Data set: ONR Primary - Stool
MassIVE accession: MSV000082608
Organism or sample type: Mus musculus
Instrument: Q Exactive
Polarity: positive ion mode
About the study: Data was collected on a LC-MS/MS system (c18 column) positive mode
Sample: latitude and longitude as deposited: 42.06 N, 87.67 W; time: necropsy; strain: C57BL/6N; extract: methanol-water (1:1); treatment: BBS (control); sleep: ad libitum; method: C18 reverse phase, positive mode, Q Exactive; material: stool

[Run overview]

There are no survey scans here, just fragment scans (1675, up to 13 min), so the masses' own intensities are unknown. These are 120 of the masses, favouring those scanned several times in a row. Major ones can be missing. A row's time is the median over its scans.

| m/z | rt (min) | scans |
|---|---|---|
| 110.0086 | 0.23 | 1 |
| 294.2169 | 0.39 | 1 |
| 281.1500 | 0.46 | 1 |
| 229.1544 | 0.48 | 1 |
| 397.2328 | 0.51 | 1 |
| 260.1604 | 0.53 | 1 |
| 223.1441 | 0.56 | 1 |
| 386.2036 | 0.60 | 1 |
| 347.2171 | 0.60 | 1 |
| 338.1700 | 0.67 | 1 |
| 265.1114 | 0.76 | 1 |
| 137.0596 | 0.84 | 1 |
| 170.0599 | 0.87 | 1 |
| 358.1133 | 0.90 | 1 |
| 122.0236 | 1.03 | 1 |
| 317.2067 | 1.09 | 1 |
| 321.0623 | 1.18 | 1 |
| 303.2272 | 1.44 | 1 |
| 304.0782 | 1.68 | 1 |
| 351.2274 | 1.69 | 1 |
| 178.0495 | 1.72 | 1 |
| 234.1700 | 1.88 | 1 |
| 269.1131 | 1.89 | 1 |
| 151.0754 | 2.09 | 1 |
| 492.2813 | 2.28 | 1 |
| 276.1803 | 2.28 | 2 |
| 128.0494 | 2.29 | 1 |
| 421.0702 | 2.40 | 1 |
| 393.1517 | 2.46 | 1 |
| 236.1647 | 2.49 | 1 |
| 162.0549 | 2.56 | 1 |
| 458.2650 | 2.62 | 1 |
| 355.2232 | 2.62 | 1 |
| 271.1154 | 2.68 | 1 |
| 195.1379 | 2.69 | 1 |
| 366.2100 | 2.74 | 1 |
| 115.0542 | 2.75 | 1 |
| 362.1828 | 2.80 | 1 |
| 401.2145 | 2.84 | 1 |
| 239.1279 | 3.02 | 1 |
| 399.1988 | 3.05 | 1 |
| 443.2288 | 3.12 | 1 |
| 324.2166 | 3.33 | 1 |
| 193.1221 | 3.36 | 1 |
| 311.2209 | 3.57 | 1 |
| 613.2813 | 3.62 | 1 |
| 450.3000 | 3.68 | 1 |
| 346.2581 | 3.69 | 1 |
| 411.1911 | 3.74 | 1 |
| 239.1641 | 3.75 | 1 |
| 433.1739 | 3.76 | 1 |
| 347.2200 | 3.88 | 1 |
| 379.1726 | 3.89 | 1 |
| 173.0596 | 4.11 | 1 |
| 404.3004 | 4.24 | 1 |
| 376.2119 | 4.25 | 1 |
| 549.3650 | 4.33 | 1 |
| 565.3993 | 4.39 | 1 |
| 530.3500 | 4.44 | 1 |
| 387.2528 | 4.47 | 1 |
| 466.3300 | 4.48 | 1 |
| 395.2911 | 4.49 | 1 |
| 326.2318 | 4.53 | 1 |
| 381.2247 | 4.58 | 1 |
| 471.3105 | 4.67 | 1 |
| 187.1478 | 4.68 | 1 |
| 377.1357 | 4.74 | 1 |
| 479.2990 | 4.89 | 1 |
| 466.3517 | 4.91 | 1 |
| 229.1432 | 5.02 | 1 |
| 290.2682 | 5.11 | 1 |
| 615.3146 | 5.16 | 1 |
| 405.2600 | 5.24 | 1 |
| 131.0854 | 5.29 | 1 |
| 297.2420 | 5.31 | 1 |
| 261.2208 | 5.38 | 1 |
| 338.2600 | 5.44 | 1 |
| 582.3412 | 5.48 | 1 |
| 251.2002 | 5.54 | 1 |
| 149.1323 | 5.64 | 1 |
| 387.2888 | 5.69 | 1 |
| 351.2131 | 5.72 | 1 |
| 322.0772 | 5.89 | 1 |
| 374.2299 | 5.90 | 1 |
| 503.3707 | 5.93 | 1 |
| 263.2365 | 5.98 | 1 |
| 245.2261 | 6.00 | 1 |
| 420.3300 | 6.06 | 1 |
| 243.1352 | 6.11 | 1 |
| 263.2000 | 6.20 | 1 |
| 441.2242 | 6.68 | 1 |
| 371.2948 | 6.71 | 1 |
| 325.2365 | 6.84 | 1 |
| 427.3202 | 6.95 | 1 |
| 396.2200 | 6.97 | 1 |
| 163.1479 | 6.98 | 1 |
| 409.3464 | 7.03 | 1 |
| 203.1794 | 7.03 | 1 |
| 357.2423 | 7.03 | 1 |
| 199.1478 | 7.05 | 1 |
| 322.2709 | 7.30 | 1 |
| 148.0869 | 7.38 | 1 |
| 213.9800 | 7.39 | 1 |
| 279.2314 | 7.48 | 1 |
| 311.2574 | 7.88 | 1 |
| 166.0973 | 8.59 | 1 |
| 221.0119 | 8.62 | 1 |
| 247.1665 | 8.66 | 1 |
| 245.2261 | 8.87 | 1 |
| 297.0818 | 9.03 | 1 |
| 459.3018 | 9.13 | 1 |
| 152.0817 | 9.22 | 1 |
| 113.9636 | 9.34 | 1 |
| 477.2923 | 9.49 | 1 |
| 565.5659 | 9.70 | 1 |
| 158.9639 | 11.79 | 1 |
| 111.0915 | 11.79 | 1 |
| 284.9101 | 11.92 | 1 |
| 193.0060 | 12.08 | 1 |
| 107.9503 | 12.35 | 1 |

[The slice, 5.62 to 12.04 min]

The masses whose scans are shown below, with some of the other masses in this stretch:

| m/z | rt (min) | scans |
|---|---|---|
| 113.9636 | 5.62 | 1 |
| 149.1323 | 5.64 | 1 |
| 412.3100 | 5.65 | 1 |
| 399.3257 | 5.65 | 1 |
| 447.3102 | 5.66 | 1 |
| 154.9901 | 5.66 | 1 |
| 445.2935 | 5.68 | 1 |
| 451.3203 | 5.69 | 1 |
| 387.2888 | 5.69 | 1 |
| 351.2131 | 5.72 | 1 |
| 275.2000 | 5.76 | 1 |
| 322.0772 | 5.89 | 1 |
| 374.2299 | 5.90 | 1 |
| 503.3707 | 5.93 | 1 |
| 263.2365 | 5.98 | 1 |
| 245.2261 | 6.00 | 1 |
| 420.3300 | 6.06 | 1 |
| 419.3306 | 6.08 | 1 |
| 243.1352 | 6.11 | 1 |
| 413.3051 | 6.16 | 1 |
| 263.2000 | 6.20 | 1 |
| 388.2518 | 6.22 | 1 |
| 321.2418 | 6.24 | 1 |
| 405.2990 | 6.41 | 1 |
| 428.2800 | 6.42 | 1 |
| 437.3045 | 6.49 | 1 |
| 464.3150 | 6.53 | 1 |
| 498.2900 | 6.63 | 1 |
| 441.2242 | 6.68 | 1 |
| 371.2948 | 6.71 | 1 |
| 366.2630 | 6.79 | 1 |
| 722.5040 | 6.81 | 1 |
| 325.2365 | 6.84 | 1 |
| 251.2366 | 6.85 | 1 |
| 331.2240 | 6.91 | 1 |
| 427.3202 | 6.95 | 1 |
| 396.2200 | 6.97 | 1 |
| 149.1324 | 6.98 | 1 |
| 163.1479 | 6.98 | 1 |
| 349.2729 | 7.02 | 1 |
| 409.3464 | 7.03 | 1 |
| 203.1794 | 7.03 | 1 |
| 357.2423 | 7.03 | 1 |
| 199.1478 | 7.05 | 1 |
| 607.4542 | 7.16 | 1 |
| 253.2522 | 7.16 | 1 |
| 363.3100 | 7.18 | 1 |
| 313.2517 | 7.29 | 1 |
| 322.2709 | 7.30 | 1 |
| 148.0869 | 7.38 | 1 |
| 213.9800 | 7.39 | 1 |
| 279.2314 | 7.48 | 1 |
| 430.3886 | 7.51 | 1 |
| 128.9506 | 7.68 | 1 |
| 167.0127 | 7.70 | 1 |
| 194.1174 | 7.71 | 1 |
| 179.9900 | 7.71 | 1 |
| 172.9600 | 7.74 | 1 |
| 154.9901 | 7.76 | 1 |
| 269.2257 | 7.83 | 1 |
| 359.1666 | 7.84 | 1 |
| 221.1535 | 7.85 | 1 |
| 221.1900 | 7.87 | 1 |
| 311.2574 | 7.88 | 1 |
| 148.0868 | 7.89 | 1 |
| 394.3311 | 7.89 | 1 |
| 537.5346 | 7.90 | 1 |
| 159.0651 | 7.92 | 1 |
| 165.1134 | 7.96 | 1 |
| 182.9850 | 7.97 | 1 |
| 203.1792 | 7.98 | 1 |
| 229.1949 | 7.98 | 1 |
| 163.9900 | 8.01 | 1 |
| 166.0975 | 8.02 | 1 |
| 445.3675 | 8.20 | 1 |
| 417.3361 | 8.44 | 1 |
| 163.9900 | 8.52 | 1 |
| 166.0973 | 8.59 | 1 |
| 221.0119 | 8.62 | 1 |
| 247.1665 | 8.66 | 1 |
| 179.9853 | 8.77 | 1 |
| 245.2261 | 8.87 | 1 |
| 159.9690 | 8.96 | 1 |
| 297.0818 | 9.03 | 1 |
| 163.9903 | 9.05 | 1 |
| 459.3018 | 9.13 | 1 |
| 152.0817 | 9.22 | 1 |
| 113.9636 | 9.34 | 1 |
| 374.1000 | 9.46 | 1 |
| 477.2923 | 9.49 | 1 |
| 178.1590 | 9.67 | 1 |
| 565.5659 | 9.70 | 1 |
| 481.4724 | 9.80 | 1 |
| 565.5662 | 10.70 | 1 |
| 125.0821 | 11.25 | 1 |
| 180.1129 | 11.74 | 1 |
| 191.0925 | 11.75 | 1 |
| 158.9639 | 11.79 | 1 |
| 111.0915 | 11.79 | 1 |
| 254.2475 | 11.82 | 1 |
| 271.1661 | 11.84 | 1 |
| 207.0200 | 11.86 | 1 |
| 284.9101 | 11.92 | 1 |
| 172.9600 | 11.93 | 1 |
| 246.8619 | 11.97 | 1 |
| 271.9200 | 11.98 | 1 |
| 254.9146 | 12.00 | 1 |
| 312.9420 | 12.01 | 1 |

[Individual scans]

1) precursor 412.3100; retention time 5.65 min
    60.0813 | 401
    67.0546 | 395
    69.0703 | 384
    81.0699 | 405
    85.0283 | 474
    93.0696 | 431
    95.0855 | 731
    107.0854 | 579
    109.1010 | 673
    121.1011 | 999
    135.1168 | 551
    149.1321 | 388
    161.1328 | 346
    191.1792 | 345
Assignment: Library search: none. No confident formula. By mass alone: 161.1328 C12H17+, 149.1321 C11H17+, 135.1168 C10H15+, 121.1011 C9H13+, 109.1010 C8H13+, 107.0854 C8H11+, 95.0855 C7H11+, 93.0696 C7H9+, 85.0283 C4H5O2+, 81.0699 C6H9+, 69.0703 C5H9+, 67.0546 C5H7+, 60.0813 C3H10N+. Often a marker: 85.0283 (the acylcarnitine marker); isomers are possible.

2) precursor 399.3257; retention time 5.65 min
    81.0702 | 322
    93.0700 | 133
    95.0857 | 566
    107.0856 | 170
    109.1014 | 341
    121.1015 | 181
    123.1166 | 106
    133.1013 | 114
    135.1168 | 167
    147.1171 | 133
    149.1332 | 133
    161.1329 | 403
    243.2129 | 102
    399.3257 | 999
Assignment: C27H43O2+; most likely C27H46O4 as [M+H-2H2O]+. No structure assigned. Confidence 0.71. Likely class: Steroids and steroid derivatives.
Chance of each structure: 3beta,7beta-Dihydroxy-5beta-cholestan-26-oic acid, CC(CCCC(C)C1CCC2C3C(O)CC4CC(O)CCC4(C)C3CCC12C)C(=O)O as [M+H-2H2O]+: 10% | 3-hydroxy-5-cholestenoic acid, CC(CCCC(C)C1CCC2C3CC=C4CC(O)CCC4(C)C3CCC12C)C(=O)O as [M+H-H2O]+: 10% | other: 80%
Annotated peaks: 399.3257: C27H43O2+ precursor | 161.1329: C12H17+ | 149.1332: C11H17+ | 147.1171: C11H15+ | 135.1168: C10H15+ | 133.1013: C10H13+ | 123.1166: C9H15+ | 121.1015: C9H13+ | 109.1014: C8H13+ | 107.0856: C8H11+ | 95.0857: C7H11+ | 93.0700: C7H9+ | 81.0702: C6H9+

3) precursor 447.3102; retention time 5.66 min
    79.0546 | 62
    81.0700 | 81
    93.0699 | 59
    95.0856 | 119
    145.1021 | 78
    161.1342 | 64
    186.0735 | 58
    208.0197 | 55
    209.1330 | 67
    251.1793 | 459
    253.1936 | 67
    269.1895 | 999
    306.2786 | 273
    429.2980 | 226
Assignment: Ion formula probably C27H43O5+. Confidence 0.66.
Annotated peaks: 429.2980: C27H41O4+ (loss of H2O) | 269.1895: C19H25O+ (loss of C8H18O4) | 209.1330: C16H17+ | 145.1021: C11H13+ | 95.0856: C7H11+ | 93.0699: C7H9+ | 81.0700: C6H9+ | 79.0546: C6H7+

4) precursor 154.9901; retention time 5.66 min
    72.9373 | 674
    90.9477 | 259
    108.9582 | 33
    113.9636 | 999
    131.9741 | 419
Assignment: Reads as inorganic or metal-containing ion. Confidence 0.80.

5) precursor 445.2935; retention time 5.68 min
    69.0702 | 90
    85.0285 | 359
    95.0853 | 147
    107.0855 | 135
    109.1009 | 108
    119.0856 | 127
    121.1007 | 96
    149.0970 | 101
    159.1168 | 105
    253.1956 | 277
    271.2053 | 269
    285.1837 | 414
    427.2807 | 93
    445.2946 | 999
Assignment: Ion formula probably C27H41O5+. Confidence 0.74.
Annotated peaks: 445.2946: C27H41O5+ precursor | 285.1837: C19H25O2+ (loss of C8H16O3) | 271.2053: C19H27O+ (loss of C8H14O4) | 253.1956: C19H25+ (loss of C8H16O5) | 159.1168: C12H15+ | 149.0970: C10H13O+ | 121.1007: C9H13+ | 119.0856: C9H11+ | 109.1009: C8H13+ | 107.0855: C8H11+ | 95.0853: C7H11+ | 85.0285: C4H5O2+ | 69.0702: C5H9+

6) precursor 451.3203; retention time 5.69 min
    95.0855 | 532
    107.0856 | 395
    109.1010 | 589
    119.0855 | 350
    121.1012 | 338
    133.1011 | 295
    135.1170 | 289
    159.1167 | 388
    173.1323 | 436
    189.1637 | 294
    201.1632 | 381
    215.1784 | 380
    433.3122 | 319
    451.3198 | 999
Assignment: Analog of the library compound (CC(=CCCC(C)C1CCC2(C)C3=CCC4C(C)(C)C(=O)CCC4(C)C3CCC12C)C(=O)O); mass difference -4.0313, -H4. 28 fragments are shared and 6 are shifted. Formula C30H42O3, [M+H]+. Likely change: four fewer hydrogens (two more double bonds or rings). The formula is firmer than the structure.
Annotated peaks: 451.3198: C30H43O3+ precursor | 215.1784: C16H23+ | 201.1632: C15H21+ | 189.1637: C14H21+ | 173.1323: C13H17+ | 159.1167: C12H15+ | 135.1170: C10H15+ | 133.1011: C10H13+ | 121.1012: C9H13+ | 119.0855: C9H11+ | 109.1010: C8H13+ | 107.0856: C8H11+ | 95.0855: C7H11+

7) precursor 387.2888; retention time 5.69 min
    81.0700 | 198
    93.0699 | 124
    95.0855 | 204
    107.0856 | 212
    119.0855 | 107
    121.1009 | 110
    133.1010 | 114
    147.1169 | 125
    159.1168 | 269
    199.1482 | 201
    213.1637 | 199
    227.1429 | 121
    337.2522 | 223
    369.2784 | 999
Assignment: Likely Cholic Acid, Methyl Ester, COC(=O)CCC(C)C1CCC2C3C(O)CC4CC(O)CCC4(C)C3CC(O)C12C or a close isomer (C25H42O5, [M+H-2H2O]+). Confidence 0.79. Likely class: Steroids and steroid derivatives.
Chance of each structure for C25H42O5 [M+H-2H2O]+: Cholic Acid, Methyl Ester, COC(=O)CCC(C)C1CCC2C3C(O)CC4CC(O)CCC4(C)C3CC(O)C12C: 34% | other: 66%
Annotated peaks: 369.2784: C25H37O2+ (loss of H2O) | 337.2522: C24H33O+ | 227.1429: C16H19O+ (loss of C9H20O2) | 213.1637: C16H21+ (loss of C9H18O3) | 199.1482: C15H19+ (loss of C10H20O3) | 159.1168: C12H15+ | 147.1169: C11H15+ | 133.1010: C10H13+ | 121.1009: C9H13+ | 119.0855: C9H11+ | 107.0856: C8H11+ | 95.0855: C7H11+ | 93.0699: C7H9+ | 81.0700: C6H9+

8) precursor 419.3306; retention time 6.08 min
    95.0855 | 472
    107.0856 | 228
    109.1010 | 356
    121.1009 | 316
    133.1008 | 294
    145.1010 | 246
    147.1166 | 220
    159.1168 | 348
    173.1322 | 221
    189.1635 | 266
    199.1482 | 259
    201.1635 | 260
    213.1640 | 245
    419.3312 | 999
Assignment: Ion formula probably C30H43O+. Confidence 0.76.
Annotated peaks: 419.3312: C30H43O+ precursor | 213.1640: C16H21+ | 201.1635: C15H21+ | 199.1482: C15H19+ | 189.1635: C14H21+ | 173.1322: C13H17+ | 159.1168: C12H15+ | 147.1166: C11H15+ | 145.1010: C11H13+ | 133.1008: C10H13+ | 121.1009: C9H13+ | 109.1010: C8H13+ | 107.0856: C8H11+ | 95.0855: C7H11+

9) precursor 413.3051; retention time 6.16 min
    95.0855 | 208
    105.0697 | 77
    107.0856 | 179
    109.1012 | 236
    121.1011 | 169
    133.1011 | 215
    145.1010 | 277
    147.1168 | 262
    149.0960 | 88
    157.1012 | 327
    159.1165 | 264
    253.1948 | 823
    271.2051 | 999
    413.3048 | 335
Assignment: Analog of diosgenin (CC1CCC2(OC1)OC1CC3C4CC=C5CC(O)CCC5(C)C4CCC3(C)C1C2C); mass difference -2.0157, -H2. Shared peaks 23, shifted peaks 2. Likely C27H40O3, observed as [M+H]+. The formula is firmer than the structure.
Annotated peaks: 413.3048: C27H41O3+ precursor | 271.2051: C19H27O+ (loss of C8H14O2) | 253.1948: C19H25+ (loss of C8H16O3) | 159.1165: C12H15+ | 157.1012: C12H13+ | 149.0960: C10H13O+ | 147.1168: C11H15+ | 145.1010: C11H13+ | 133.1011: C10H13+ | 121.1011: C9H13+ | 109.1012: C8H13+ | 107.0856: C8H11+ | 105.0697: C8H9+ | 95.0855: C7H11+

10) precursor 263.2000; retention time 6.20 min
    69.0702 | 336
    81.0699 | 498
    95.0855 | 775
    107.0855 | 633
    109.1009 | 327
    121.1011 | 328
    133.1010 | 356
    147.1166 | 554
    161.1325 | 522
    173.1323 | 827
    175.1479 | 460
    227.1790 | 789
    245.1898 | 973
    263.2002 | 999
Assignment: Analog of 1-methyl-4-(6-methylhept-5-en-2-yl)-2,3-dioxabicyclo[2.2.2]oct-5-ene (CC(C)=CCCC(C)C12C=CC(C)(CC1)OO2); mass difference +26.0157, +C2H2. (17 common, 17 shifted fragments) Ion C17H27O2+, neutral C17H26O2. Suggests C2H2 more (two carbons and a double bond). The scaffold is a hypothesis.
Annotated peaks: 263.2002: C17H27O2+ precursor | 245.1898: C17H25O+ (loss of H2O) | 227.1790: C17H23+ (loss of 2 H2O) | 175.1479: C13H19+ (loss of C4H8O2) | 173.1323: C13H17+ (loss of C4H10O2) | 161.1325: C12H17+ (loss of C5H10O2) | 147.1166: C11H15+ (loss of C6H12O2) | 133.1010: C10H13+ (loss of C7H14O2) | 121.1011: C9H13+ (loss of C8H14O2) | 109.1009: C8H13+ (loss of C9H14O2) | 107.0855: C8H11+ (loss of C9H16O2) | 95.0855: C7H11+ (loss of C10H16O2) | 81.0699: C6H9+ (loss of C11H18O2) | 69.0702: C5H9+ (loss of C12H18O2)

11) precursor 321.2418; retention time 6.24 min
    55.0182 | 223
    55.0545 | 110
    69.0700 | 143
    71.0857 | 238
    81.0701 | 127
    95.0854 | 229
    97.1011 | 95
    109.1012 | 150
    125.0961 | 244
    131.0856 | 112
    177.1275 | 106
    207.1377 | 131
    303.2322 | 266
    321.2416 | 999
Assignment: The ion is C20H33O3+. Confidence 0.99.
Chance of each structure for C20H34O4 [M+H-H2O]+: 8-[5-(3-hydroxyoctyl)furan-2-yl]octanoic acid, CCCCCC(O)CCc1ccc(CCCCCCCC(=O)O)o1: 6% | other: 94%
Annotated peaks: 321.2416: C20H33O3+ precursor | 303.2322: C20H31O2+ (loss of H2O) | 207.1377: C13H19O2+ (loss of C7H14O) | 177.1275: C12H17O+ (loss of C8H16O2) | 131.0856: C10H11+ (loss of C10H22O3) | 125.0961: C8H13O+ (loss of C12H20O2) | 109.1012: C8H13+ | 97.1011: C7H13+ | 95.0854: C7H11+ | 81.0701: C6H9+ | 71.0857: C5H11+ | 69.0700: C5H9+ | 55.0545: C4H7+ | 55.0182: C3H3O+

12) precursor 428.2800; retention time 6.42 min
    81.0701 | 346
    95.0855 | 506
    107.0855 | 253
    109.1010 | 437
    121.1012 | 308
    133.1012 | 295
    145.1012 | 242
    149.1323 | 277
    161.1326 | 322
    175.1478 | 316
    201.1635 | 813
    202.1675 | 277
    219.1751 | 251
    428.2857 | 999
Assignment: Formula only (level 4): C26H37NO4, [M+H]+.
Annotated peaks: 219.1751: C15H23O+ | 201.1635: C15H21+ | 175.1478: C13H19+ | 161.1326: C12H17+ | 149.1323: C11H17+ | 145.1012: C11H13+ | 133.1012: C10H13+ | 121.1012: C9H13+ | 109.1010: C8H13+ | 107.0855: C8H11+ | 95.0855: C7H11+ | 81.0701: C6H9+

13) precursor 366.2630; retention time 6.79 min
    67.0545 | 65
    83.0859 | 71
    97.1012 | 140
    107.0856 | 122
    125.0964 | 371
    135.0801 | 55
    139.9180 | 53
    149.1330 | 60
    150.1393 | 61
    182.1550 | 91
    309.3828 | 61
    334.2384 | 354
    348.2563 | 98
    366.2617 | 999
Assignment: The ion is C21H36NO4+. Confidence 0.98.
Annotated peaks: 366.2617: C21H36NO4+ precursor | 334.2384: C20H32NO3+ (loss of CH4O) | 149.1330: C11H17+ | 135.0801: C9H11O+ | 125.0964: C8H13O+ | 107.0856: C8H11+ | 97.1012: C7H13+ | 83.0859: C6H11+ | 67.0545: C5H7+

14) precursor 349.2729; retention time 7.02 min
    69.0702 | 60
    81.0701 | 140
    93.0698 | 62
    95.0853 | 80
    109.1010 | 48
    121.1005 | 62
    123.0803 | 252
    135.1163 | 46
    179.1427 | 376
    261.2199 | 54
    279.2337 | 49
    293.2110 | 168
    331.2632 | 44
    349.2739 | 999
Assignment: The ion is C22H37O3+. Confidence 0.99.
Annotated peaks: 349.2739: C22H37O3+ precursor | 331.2632: C22H35O2+ (loss of H2O) | 293.2110: C18H29O3+ (loss of C4H8) | 179.1427: C12H19O+ (loss of C10H18O2) | 135.1163: C10H15+ | 123.0803: C8H11O+ | 121.1005: C9H13+ | 109.1010: C8H13+ | 95.0853: C7H11+ | 93.0698: C7H9+ | 81.0701: C6H9+ | 69.0702: C5H9+

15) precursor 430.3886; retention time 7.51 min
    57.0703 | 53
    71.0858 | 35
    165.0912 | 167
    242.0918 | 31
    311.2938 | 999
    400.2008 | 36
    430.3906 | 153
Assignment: The ion is C25H52NO4+. Confidence 0.93.
Chance of each structure for C25H52NO4 [M]+: bis(2-hydroxyethyl)-methyl-(2-octadecanoyloxyethyl)azanium, CCCCCCCCCCCCCCCCCC(=O)OCC[N+](C)(CCO)CCO: 36% | other: 64%
Annotated peaks: 430.3906: C25H52NO4+ precursor | 311.2938: C20H39O2+ (loss of C5H13NO2) | 165.0912: C10H13O2+ | 57.0703: C4H9+

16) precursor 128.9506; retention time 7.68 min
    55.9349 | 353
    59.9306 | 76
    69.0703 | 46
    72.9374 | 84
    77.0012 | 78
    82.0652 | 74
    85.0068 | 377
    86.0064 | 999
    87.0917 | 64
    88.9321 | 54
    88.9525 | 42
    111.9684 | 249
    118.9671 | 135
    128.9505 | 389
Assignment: Reads as inorganic or metal-containing ion. A better scan would help confirm this. Confidence 0.78.

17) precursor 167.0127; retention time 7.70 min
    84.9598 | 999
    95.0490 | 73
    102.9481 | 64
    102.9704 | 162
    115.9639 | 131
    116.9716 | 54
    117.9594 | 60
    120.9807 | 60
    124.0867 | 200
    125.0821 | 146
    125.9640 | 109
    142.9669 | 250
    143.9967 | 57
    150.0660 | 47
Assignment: Reads as inorganic or metal-containing ion. Confidence 0.80.

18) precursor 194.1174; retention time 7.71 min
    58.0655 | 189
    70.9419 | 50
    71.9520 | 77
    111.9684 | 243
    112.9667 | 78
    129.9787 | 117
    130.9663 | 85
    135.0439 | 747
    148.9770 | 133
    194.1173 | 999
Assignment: [M]+ of C11H16NO2; best candidate, uncertain: (4-carboxyphenyl)methyl-trimethylazanium, C[N+](C)(C)Cc1ccc(C(=O)O)cc1. Confidence 0.53.
Chance of each structure for C11H16NO2 [M]+: (4-carboxyphenyl)methyl-trimethylazanium, C[N+](C)(C)Cc1ccc(C(=O)O)cc1: 53% | other: 47%
Annotated peaks: 194.1173: C11H16NO2+ precursor | 135.0439: C8H7O2+ (loss of C3H9N) | 58.0655: C3H8N+ (loss of C8H8O2)

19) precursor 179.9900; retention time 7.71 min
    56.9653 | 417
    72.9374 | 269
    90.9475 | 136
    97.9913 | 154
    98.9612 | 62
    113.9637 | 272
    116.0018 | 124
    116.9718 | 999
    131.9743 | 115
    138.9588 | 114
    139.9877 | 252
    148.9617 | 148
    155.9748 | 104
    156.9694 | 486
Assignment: Reads as inorganic or metal-containing ion. Confidence 0.80.

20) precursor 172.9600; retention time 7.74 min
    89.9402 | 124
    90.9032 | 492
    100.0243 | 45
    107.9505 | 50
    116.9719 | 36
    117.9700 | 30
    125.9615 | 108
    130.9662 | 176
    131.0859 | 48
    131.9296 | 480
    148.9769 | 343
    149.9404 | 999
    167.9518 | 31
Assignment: Reads as inorganic or metal-containing ion. Confidence 0.80.

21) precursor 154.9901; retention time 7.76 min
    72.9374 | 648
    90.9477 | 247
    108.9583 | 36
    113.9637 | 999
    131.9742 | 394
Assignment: Reads as inorganic or metal-containing ion. Confidence 0.80.

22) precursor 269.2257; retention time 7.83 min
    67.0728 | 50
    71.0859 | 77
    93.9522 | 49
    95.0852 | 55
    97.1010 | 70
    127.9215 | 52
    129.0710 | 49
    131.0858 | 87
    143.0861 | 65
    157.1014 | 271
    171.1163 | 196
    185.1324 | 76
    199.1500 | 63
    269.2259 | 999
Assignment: The ion is C20H29+. Confidence 1.00.
Annotated peaks: 269.2259: C20H29+ precursor | 185.1324: C14H17+ (loss of C6H12) | 171.1163: C13H15+ (loss of C7H14) | 157.1014: C12H13+ (loss of C8H16) | 143.0861: C11H11+ (loss of C9H18) | 131.0858: C10H11+ (loss of C10H18) | 97.1010: C7H13+ (loss of C13H16) | 95.0852: C7H11+ (loss of C13H18) | 71.0859: C5H11+ (loss of C15H18)

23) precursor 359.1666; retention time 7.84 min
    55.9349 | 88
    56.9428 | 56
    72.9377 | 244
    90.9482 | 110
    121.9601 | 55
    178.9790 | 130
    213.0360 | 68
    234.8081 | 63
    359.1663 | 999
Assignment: Likely iron adduct ion: FeC17H34NOCl+. A better scan would help confirm this. Confidence 0.73.

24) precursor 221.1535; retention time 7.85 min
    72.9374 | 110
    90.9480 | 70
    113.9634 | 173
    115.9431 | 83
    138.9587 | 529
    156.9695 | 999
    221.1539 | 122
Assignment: The ion is C14H21O2+. A better scan would help confirm this. Some main peaks are unassigned, so the spectrum may be mixed.

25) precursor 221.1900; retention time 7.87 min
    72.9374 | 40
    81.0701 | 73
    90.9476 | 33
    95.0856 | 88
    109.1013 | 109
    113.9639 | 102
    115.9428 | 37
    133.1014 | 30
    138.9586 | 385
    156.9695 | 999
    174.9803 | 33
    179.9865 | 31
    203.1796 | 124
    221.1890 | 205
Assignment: C15H25O+; most likely C15H24O as [M+H]+. No structure assigned. Some main peaks are unassigned, so the spectrum may be mixed.

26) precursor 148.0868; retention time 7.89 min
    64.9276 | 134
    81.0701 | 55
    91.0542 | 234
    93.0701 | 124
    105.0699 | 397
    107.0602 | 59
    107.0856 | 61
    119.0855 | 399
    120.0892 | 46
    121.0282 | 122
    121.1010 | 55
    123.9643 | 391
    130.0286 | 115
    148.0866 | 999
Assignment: Ion formula probably C8H10N3+.

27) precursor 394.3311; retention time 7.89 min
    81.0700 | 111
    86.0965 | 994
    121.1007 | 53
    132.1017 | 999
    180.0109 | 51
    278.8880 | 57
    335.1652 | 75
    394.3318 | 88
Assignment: Probably FA 18:2 amide of leucine, C24H43NO3, as [M+H]+. Confidence 0.78.
Annotated peaks: 394.3318: C24H44NO3+ precursor | 132.1017: C6H14NO2+ | 121.1007: C9H13+ | 86.0965: C5H12N+ | 81.0700: C6H9+

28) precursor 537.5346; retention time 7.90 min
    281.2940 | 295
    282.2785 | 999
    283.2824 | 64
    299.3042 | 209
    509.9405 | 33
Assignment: [M+H]+ of C34H68N2O2; a weak lead is N-[2-(hexadecanoylamino)ethyl]hexadecanamide, CCCCCCCCCCCCCCCC(=O)NCCNC(=O)CCCCCCCCCCCCCCC or something close to it. Confidence 0.68. Likely class: Fatty Acyls.
Annotated peaks: 299.3042: C18H39N2O+ | 282.2785: C18H36NO+ | 281.2940: C18H37N2+

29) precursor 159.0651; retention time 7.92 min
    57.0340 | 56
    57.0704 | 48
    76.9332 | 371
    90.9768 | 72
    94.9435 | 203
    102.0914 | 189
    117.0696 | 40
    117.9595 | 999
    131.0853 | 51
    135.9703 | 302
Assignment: Reads as inorganic or metal-containing ion. A better scan would help confirm this. Confidence 0.78.

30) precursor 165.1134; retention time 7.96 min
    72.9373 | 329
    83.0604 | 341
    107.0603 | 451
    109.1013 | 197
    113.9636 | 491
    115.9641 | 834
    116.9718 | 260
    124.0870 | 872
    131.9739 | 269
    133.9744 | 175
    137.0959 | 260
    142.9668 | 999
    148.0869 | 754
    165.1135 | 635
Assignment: Ion formula probably C8H13N4+.

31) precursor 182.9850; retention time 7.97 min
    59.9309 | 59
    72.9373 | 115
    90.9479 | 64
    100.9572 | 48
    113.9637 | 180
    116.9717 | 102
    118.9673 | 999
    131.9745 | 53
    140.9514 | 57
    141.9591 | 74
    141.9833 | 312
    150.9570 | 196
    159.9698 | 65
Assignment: Reads as inorganic or metal-containing ion. Confidence 0.80.

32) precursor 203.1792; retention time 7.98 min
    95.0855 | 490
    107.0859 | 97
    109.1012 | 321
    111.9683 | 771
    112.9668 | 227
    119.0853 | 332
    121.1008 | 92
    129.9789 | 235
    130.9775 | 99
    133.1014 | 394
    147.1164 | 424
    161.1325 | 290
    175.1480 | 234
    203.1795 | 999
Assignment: The ion is C15H23+. Confidence 1.00.
Annotated peaks: 203.1795: C15H23+ precursor | 175.1480: C13H19+ (loss of C2H4) | 161.1325: C12H17+ (loss of C3H6) | 147.1164: C11H15+ (loss of C4H8) | 133.1014: C10H13+ (loss of C5H10) | 121.1008: C9H13+ (loss of C6H10) | 119.0853: C9H11+ (loss of C6H12) | 109.1012: C8H13+ (loss of C7H10) | 107.0859: C8H11+ (loss of C7H12) | 95.0855: C7H11+ (loss of C8H12)

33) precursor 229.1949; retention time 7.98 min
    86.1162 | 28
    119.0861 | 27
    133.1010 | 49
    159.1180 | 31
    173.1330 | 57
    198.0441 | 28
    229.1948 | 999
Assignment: Ion formula probably C17H25+. Confidence 0.84.
Annotated peaks: 229.1948: C17H25+ precursor | 173.1330: C13H17+ (loss of C4H8) | 133.1010: C10H13+ (loss of C7H12) | 119.0861: C9H11+ (loss of C8H14)

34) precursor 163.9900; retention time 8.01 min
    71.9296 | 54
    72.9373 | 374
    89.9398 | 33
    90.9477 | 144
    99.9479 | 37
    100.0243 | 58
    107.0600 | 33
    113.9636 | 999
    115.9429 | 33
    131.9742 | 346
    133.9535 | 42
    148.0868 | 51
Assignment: Reads as inorganic or metal-containing ion. Confidence 0.80.

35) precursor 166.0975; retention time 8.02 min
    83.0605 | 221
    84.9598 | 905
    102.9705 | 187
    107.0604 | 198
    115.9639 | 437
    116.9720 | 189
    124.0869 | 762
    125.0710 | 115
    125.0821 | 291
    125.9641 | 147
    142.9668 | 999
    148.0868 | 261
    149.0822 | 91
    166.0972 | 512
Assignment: C8H12N3O+; most likely C8H11N3O as [M+H]+. No structure assigned. Some main peaks are unassigned, so the spectrum may be mixed.

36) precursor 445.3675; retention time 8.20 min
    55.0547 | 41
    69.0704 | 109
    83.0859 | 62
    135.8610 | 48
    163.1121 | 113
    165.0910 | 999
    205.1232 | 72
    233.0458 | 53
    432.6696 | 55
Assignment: The ion is C29H49O3+. Confidence 1.00.
Annotated peaks: 205.1232: C13H17O2+ | 165.0910: C10H13O2+ | 163.1121: C11H15O+ | 83.0859: C6H11+ | 69.0704: C5H9+ | 55.0547: C4H7+

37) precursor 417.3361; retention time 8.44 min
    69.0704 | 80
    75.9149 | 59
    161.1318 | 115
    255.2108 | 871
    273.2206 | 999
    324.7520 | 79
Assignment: The ion is C27H45O3+. Confidence 1.00.
Annotated peaks: 273.2206: C19H29O+ (loss of C8H16O2) | 255.2108: C19H27+ (loss of C8H18O3) | 161.1318: C12H17+ | 69.0704: C5H9+

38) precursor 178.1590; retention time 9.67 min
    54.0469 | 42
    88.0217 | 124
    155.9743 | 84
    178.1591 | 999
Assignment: Ion formula probably C12H20N+.

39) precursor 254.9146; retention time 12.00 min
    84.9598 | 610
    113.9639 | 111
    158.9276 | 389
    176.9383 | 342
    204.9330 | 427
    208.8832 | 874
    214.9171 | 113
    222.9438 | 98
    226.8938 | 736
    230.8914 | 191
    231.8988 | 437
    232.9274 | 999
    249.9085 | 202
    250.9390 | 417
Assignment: Reads as inorganic or metal-containing ion. Confidence 0.80.

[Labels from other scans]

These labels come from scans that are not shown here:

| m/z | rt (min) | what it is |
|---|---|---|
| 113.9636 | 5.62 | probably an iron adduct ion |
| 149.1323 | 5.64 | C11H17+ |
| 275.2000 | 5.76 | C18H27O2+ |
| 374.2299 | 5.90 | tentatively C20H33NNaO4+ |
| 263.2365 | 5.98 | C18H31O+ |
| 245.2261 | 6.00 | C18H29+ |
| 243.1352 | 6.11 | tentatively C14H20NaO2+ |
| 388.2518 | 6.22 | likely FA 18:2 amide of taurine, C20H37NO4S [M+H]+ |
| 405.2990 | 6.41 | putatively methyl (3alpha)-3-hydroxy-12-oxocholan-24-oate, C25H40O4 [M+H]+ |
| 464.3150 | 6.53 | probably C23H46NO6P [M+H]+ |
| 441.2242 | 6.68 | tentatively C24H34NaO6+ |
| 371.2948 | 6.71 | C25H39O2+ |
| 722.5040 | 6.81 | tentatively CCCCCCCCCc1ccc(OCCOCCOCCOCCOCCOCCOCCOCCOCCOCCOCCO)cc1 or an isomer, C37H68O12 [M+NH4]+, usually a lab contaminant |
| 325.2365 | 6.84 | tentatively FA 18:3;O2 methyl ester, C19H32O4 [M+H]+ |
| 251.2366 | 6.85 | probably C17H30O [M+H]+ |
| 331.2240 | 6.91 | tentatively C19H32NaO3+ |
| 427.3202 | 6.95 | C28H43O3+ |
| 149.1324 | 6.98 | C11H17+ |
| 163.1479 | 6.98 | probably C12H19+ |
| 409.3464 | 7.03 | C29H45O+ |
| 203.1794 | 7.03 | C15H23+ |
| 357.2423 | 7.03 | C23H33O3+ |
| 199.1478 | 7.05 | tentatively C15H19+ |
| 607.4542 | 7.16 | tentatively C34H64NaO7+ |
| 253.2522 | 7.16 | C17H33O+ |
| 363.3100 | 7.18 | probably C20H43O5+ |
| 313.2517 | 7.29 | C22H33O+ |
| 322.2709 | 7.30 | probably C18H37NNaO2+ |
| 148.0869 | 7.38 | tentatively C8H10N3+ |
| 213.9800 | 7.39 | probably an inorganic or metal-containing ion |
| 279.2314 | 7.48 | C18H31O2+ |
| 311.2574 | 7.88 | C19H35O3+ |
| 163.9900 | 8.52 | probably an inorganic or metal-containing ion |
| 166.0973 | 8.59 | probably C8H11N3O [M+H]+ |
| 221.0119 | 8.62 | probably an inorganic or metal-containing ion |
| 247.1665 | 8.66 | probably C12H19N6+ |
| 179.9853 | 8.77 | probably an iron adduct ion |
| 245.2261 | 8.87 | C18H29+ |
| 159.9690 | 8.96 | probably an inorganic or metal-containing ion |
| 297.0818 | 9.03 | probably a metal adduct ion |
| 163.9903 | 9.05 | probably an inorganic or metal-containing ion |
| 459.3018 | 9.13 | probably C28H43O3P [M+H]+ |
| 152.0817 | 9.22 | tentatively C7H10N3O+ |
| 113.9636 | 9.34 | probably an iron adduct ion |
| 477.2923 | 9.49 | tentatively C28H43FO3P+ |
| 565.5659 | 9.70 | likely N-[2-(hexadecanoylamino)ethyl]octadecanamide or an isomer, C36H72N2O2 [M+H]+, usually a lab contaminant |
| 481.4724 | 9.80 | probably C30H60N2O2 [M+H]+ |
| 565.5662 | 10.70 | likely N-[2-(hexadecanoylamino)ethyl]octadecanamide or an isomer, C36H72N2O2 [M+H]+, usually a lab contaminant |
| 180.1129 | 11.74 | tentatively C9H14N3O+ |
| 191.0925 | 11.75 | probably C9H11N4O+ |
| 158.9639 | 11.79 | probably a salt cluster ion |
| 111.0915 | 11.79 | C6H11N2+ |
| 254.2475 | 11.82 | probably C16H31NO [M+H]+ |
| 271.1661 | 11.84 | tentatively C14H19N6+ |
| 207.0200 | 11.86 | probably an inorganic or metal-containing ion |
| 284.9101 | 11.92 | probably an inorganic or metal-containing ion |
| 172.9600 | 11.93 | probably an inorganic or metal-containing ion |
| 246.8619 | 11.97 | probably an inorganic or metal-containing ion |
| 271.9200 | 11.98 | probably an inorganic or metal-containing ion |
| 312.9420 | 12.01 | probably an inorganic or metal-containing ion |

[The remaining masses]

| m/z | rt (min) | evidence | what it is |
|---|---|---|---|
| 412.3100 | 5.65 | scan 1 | unassigned |
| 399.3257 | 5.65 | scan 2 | probably C27H46O4 [M+H-2H2O]+ |
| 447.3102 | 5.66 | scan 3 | tentatively C27H43O5+ |
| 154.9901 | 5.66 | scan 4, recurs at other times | probably an inorganic or metal-containing ion (perhaps background, or a peak's tail) |
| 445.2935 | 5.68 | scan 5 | tentatively C27H41O5+ |
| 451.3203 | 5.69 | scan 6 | probably C30H42O3 [M+H]+ |
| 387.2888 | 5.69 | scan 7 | likely Cholic Acid, Methyl Ester or an isomer, C25H42O5 [M+H-2H2O]+ |
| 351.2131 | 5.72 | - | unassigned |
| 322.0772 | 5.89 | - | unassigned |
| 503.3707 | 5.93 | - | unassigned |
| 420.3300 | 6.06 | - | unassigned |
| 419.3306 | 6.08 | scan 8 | tentatively C30H43O+ |
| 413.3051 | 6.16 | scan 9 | probably C27H40O3 [M+H]+ |
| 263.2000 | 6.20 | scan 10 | C17H27O2+ |
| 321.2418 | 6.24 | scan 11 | C20H33O3+ |
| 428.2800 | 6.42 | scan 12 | probably C26H37NO4 [M+H]+ |
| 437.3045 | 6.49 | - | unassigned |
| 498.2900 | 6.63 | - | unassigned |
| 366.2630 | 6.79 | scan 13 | C21H36NO4+ |
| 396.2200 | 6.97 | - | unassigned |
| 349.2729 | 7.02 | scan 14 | C22H37O3+ |
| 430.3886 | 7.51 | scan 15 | C25H52NO4+ |
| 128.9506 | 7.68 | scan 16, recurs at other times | probably an inorganic or metal-containing ion (perhaps background, or a peak's tail) |
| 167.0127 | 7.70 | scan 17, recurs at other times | probably an inorganic or metal-containing ion (perhaps background, or a peak's tail) |
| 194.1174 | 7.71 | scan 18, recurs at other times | tentatively (4-carboxyphenyl)methyl-trimethylazanium, C11H16NO2 [M]+, usually a lab contaminant (perhaps background, or a peak's tail) |
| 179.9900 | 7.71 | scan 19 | probably an inorganic or metal-containing ion |
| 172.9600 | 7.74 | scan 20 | probably an inorganic or metal-containing ion |
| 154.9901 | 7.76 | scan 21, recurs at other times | probably an inorganic or metal-containing ion (perhaps background, or a peak's tail) |
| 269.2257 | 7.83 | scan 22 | C20H29+ |
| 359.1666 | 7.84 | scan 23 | probably an iron adduct ion |
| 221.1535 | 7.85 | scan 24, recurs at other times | probably C14H21O2+ (the spectrum may be mixed) (perhaps background, or a peak's tail) |
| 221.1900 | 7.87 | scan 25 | probably C15H24O [M+H]+ (the spectrum may be mixed) |
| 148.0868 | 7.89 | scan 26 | tentatively C8H10N3+ |
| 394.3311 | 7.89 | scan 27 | likely FA 18:2 amide of leucine, C24H43NO3 [M+H]+ |
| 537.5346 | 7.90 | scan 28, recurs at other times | tentatively N-[2-(hexadecanoylamino)ethyl]hexadecanamide or an isomer, C34H68N2O2 [M+H]+, usually a lab contaminant (perhaps background, or a peak's tail) |
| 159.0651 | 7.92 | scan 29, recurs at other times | probably an inorganic or metal-containing ion (perhaps background, or a peak's tail) |
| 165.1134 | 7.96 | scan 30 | tentatively C8H13N4+ |
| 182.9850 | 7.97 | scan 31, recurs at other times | probably an inorganic or metal-containing ion (perhaps background, or a peak's tail) |
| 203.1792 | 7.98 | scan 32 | C15H23+ |
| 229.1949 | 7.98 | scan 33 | tentatively C17H25+ |
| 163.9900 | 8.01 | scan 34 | probably an inorganic or metal-containing ion |
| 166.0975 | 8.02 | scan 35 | probably C8H11N3O [M+H]+ (the spectrum may be mixed) |
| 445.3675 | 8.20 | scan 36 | C29H49O3+ |
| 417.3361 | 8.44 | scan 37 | C27H45O3+ |
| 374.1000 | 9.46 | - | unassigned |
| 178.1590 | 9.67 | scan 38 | tentatively C12H20N+ |
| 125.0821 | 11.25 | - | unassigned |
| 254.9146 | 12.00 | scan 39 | probably an inorganic or metal-containing ion |